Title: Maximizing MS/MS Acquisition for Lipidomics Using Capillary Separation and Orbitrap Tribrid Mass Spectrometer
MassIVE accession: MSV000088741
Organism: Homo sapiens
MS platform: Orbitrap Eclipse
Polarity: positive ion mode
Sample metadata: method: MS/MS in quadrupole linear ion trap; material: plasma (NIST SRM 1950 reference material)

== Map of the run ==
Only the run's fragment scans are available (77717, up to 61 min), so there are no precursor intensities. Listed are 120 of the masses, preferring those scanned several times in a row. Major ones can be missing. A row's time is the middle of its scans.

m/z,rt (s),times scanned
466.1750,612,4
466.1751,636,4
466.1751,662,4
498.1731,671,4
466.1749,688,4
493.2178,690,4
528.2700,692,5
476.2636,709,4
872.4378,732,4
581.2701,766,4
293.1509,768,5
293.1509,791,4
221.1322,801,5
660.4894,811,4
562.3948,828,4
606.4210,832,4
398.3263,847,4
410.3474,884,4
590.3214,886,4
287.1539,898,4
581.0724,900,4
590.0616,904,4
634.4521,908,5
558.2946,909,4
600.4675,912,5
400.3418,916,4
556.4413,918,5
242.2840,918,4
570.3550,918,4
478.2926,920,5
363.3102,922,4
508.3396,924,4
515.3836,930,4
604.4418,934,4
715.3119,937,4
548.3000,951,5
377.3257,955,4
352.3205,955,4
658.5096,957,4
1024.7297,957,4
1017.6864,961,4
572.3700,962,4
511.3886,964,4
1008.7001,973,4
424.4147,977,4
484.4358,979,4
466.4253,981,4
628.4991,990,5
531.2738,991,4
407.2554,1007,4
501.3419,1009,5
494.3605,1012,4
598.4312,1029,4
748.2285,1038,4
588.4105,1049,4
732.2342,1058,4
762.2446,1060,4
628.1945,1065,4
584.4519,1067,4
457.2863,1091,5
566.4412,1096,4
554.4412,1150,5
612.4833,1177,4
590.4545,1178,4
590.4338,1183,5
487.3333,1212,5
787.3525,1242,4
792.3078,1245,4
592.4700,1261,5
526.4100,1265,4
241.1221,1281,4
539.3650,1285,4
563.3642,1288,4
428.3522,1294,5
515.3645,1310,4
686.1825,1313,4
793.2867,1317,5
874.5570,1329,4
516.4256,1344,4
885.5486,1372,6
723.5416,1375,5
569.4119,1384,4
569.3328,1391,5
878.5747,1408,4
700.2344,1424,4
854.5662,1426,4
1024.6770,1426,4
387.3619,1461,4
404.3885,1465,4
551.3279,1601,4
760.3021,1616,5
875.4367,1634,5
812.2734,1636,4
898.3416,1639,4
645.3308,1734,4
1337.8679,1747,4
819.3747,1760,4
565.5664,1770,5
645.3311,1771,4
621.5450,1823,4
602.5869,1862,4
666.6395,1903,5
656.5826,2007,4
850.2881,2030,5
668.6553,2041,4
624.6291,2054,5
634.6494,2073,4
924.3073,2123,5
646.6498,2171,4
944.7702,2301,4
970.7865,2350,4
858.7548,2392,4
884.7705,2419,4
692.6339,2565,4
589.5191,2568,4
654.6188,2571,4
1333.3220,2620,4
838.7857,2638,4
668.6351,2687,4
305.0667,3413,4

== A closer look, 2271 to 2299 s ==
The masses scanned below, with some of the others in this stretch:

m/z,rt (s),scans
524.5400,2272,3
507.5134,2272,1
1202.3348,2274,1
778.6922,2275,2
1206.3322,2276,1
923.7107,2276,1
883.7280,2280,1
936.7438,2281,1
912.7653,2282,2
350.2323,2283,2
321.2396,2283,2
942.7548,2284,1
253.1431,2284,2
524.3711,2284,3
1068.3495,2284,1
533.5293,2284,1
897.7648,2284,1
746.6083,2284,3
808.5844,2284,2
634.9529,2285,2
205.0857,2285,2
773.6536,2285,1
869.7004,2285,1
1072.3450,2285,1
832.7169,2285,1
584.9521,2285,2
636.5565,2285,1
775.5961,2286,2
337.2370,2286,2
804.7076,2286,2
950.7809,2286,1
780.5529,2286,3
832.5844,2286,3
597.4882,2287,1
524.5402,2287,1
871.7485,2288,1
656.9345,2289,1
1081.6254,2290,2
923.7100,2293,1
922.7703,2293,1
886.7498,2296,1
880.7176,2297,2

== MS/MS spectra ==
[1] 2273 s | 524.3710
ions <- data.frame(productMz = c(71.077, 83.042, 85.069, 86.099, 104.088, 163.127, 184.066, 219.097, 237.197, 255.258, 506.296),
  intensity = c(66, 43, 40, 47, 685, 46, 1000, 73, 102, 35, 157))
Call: Best ion formula, uncertain: C26H55NO7P+.

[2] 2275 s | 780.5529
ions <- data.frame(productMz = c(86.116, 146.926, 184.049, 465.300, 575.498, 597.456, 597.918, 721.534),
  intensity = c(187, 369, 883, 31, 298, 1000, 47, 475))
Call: Best ion formula, uncertain: C42H80NNaO8P+. Estimated probability 0.90. Likely class: Glycerophospholipids. This scan alone may not settle the call.
Assigned peaks: 575.498 = C35H68NaO4+

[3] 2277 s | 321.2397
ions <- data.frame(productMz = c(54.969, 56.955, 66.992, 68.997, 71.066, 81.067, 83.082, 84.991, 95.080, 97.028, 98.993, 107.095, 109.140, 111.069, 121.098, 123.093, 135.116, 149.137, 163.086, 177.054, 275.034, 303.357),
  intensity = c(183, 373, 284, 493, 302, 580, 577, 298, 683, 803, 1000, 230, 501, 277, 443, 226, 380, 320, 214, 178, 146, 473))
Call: Best ion formula, uncertain: C18H34NaO3+. This spectrum alone may not be enough to confirm it.

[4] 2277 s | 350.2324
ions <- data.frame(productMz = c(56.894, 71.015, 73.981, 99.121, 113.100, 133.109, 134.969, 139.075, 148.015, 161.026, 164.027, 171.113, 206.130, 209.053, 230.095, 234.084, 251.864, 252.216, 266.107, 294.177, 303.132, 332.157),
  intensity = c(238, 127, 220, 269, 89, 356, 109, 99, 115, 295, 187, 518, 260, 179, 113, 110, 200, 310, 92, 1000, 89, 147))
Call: Best ion formula, uncertain: C20H32NO4+. Much of the strong signal is not assigned to this ion.

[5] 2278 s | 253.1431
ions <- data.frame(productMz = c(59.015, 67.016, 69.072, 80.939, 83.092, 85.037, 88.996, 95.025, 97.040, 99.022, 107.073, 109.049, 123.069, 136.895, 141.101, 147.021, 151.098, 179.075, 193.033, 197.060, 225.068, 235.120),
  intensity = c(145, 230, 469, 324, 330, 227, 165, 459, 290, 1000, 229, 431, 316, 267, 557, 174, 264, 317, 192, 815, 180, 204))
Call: No confident match or formula.

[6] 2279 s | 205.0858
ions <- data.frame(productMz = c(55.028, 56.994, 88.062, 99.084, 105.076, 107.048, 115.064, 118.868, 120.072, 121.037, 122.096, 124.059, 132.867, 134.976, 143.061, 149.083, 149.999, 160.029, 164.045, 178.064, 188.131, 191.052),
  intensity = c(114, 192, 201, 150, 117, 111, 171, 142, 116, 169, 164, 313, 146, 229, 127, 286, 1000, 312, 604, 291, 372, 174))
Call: Not annotated.

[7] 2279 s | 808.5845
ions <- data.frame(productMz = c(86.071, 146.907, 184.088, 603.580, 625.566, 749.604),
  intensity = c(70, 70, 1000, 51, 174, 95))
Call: Tentatively the lipid PC 38:5 (C46H82NO8P, [M+H]+). Estimated probability 0.63.
Assigned peaks: 625.566 = C39H78O3P+

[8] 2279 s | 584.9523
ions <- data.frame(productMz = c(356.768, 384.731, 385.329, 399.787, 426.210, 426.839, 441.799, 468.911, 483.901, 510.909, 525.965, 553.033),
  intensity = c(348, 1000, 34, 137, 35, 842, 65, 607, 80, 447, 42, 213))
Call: Reads as inorganic or metal-containing ion. Estimated probability 0.65.

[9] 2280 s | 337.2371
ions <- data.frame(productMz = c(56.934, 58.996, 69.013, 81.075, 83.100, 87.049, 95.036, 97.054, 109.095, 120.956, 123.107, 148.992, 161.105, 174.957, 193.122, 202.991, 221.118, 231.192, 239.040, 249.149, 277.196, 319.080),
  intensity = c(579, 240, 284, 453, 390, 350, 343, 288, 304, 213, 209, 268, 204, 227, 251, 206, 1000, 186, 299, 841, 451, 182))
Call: Best ion formula, uncertain: C20H33O4+. Much of the strong signal is not assigned to this ion.

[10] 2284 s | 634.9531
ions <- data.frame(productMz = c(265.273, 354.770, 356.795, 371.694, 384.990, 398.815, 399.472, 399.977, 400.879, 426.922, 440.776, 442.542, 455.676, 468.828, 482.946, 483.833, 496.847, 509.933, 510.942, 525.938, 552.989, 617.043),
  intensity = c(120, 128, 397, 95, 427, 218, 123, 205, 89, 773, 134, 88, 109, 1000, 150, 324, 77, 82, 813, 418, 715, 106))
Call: Reads as inorganic or metal-containing ion. Estimated probability 0.65.

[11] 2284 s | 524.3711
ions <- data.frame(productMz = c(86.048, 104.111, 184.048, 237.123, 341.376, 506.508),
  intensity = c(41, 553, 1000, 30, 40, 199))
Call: Ion formula C26H55NO7P+; adduct and structure open. Estimated probability 0.97. Likely class: Glycerophospholipids.

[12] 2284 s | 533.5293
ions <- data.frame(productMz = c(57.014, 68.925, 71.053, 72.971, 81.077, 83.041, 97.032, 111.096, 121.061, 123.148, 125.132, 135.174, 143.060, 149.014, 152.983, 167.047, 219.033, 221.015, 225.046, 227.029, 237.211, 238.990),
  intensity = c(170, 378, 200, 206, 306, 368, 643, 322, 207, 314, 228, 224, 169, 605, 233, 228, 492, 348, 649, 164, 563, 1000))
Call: Unassigned.

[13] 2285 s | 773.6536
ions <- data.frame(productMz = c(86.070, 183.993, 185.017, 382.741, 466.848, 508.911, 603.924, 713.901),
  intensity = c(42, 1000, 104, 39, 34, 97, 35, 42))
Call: Best ion formula, uncertain: C44H90N2O6P+.

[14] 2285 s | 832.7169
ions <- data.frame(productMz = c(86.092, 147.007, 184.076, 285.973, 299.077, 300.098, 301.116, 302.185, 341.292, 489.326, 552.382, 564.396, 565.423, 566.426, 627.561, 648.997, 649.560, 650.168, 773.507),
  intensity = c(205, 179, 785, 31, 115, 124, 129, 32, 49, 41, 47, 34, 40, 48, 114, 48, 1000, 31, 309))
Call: Best ion formula, uncertain: C48H99NO7P+.

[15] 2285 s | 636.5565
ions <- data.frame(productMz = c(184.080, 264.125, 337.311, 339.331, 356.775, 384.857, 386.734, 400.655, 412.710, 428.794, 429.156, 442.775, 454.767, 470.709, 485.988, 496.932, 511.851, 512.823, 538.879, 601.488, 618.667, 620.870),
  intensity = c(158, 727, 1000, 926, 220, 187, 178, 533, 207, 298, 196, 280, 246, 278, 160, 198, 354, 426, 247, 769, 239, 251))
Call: Best ion formula, uncertain: C39H74NO5+. This scan alone may not settle the call. Much of the strong signal is not assigned to this ion.

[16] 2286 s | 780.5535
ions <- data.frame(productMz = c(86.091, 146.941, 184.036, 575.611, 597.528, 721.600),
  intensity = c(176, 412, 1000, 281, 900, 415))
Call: Best ion formula, uncertain: C44H79NO8P+.

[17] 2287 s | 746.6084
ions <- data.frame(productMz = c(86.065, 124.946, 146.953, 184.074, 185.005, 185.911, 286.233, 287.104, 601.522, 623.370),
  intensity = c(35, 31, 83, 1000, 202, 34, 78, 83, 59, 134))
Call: [M+H]+ of PC O-34:1, C42H84NO7P (rule-based lipid annotation).
Assigned peaks: 287.104 = C13H20O5P+

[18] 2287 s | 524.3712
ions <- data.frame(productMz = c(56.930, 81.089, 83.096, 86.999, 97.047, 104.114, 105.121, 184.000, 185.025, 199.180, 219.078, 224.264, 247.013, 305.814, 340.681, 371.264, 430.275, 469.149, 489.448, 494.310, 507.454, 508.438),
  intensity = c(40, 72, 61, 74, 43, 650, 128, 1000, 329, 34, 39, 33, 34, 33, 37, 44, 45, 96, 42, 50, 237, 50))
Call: Best ion formula, uncertain: C26H55NO7P+.

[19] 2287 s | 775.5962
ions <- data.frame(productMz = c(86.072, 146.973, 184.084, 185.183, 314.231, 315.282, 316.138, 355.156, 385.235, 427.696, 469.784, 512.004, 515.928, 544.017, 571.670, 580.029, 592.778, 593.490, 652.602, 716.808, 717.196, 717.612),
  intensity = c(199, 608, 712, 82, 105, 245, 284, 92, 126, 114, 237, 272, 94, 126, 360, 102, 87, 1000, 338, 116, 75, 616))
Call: Tentatively the lipid PC 34:2 (C42H80NO8P, [M+NH4]+). Estimated probability 0.52.
Assigned peaks: 184.084 = C8H12N2O3+•; 314.231 = C17H32NO4+

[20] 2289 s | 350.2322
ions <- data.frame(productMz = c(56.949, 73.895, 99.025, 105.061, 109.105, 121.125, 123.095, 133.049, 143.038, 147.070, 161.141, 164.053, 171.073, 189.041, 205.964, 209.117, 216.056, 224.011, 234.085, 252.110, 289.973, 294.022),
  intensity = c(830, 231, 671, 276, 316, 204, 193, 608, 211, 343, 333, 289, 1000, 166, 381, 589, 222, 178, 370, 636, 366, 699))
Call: Best ion formula, uncertain: C20H32NO4+. Much of the strong signal is not assigned to this ion.

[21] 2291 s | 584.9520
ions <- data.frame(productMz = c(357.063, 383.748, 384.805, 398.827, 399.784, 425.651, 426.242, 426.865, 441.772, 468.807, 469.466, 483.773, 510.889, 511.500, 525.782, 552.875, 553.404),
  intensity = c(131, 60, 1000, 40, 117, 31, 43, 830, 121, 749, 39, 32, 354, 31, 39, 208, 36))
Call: Reads as inorganic or metal-containing ion. Estimated probability 0.65.

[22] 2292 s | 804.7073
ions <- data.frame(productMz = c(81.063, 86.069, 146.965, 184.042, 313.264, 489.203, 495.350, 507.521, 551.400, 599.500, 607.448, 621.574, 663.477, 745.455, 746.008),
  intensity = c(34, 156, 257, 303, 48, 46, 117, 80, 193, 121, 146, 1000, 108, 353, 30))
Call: Best ion formula, uncertain: C50H94NO6+. This scan alone may not settle the call. Much of the strong signal is not assigned to this ion.

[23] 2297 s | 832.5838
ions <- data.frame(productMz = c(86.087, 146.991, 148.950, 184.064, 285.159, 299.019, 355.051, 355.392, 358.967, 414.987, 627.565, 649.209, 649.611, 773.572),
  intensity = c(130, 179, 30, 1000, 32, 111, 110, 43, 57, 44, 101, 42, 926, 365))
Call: Tentatively the lipid PC 40:7 (C48H82NO8P, [M+H]+). This scan alone may not settle the call. Estimated probability 0.64.
Assigned peaks: 299.019 = C11H10NO7P+•; 355.392 = C24H51O+; 773.572 = C46H80NO6P+•

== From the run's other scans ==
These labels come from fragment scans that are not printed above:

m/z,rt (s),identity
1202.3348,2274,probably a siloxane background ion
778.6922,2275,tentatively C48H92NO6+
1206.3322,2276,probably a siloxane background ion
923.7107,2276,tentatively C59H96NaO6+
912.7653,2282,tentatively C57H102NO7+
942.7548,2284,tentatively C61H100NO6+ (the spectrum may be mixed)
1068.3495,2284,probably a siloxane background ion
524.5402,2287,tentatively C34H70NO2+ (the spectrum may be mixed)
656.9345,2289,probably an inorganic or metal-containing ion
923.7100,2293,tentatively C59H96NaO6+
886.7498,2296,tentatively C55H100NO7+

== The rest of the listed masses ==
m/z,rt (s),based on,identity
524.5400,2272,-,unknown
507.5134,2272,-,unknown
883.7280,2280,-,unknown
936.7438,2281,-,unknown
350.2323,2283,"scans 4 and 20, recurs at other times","tentatively C20H32NO4+ (the spectrum may be mixed) (perhaps background, or a peak's tail)"
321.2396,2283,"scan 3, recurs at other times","tentatively C18H34NaO3+ (perhaps background, or a peak's tail)"
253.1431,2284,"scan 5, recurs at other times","unknown (perhaps background, or a peak's tail)"
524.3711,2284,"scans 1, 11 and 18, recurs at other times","tentatively C26H55NO7P+ (perhaps background, or a peak's tail)"
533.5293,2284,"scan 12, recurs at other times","unknown (perhaps background, or a peak's tail)"
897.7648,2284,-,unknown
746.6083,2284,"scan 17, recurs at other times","PC O-34:1, C42H84NO7P [M+H]+ (perhaps background, or a peak's tail)"
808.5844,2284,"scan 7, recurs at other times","tentatively PC 38:5, C46H82NO8P [M+H]+ (perhaps background, or a peak's tail)"
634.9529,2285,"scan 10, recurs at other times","probably an inorganic or metal-containing ion (perhaps background, or a peak's tail)"
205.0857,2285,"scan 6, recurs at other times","unknown (perhaps background, or a peak's tail)"
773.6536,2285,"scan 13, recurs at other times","tentatively C44H90N2O6P+ (perhaps background, or a peak's tail)"
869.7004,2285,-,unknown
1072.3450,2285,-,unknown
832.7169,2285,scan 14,tentatively C48H99NO7P+
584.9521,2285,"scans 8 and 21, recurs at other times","probably an inorganic or metal-containing ion (perhaps background, or a peak's tail)"
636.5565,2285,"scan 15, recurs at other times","tentatively C39H74NO5+ (the spectrum may be mixed) (perhaps background, or a peak's tail)"
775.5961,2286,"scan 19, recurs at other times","tentatively PC 34:2, C42H80NO8P [M+NH4]+ (perhaps background, or a peak's tail)"
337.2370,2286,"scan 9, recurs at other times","tentatively C20H33O4+ (the spectrum may be mixed) (perhaps background, or a peak's tail)"
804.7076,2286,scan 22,tentatively C50H94NO6+ (the spectrum may be mixed)
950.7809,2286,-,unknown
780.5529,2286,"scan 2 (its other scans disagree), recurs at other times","tentatively C42H80NNaO8P+ (perhaps background, or a peak's tail)"
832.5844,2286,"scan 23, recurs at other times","tentatively PC 40:7, C48H82NO8P [M+H]+ (perhaps background, or a peak's tail)"
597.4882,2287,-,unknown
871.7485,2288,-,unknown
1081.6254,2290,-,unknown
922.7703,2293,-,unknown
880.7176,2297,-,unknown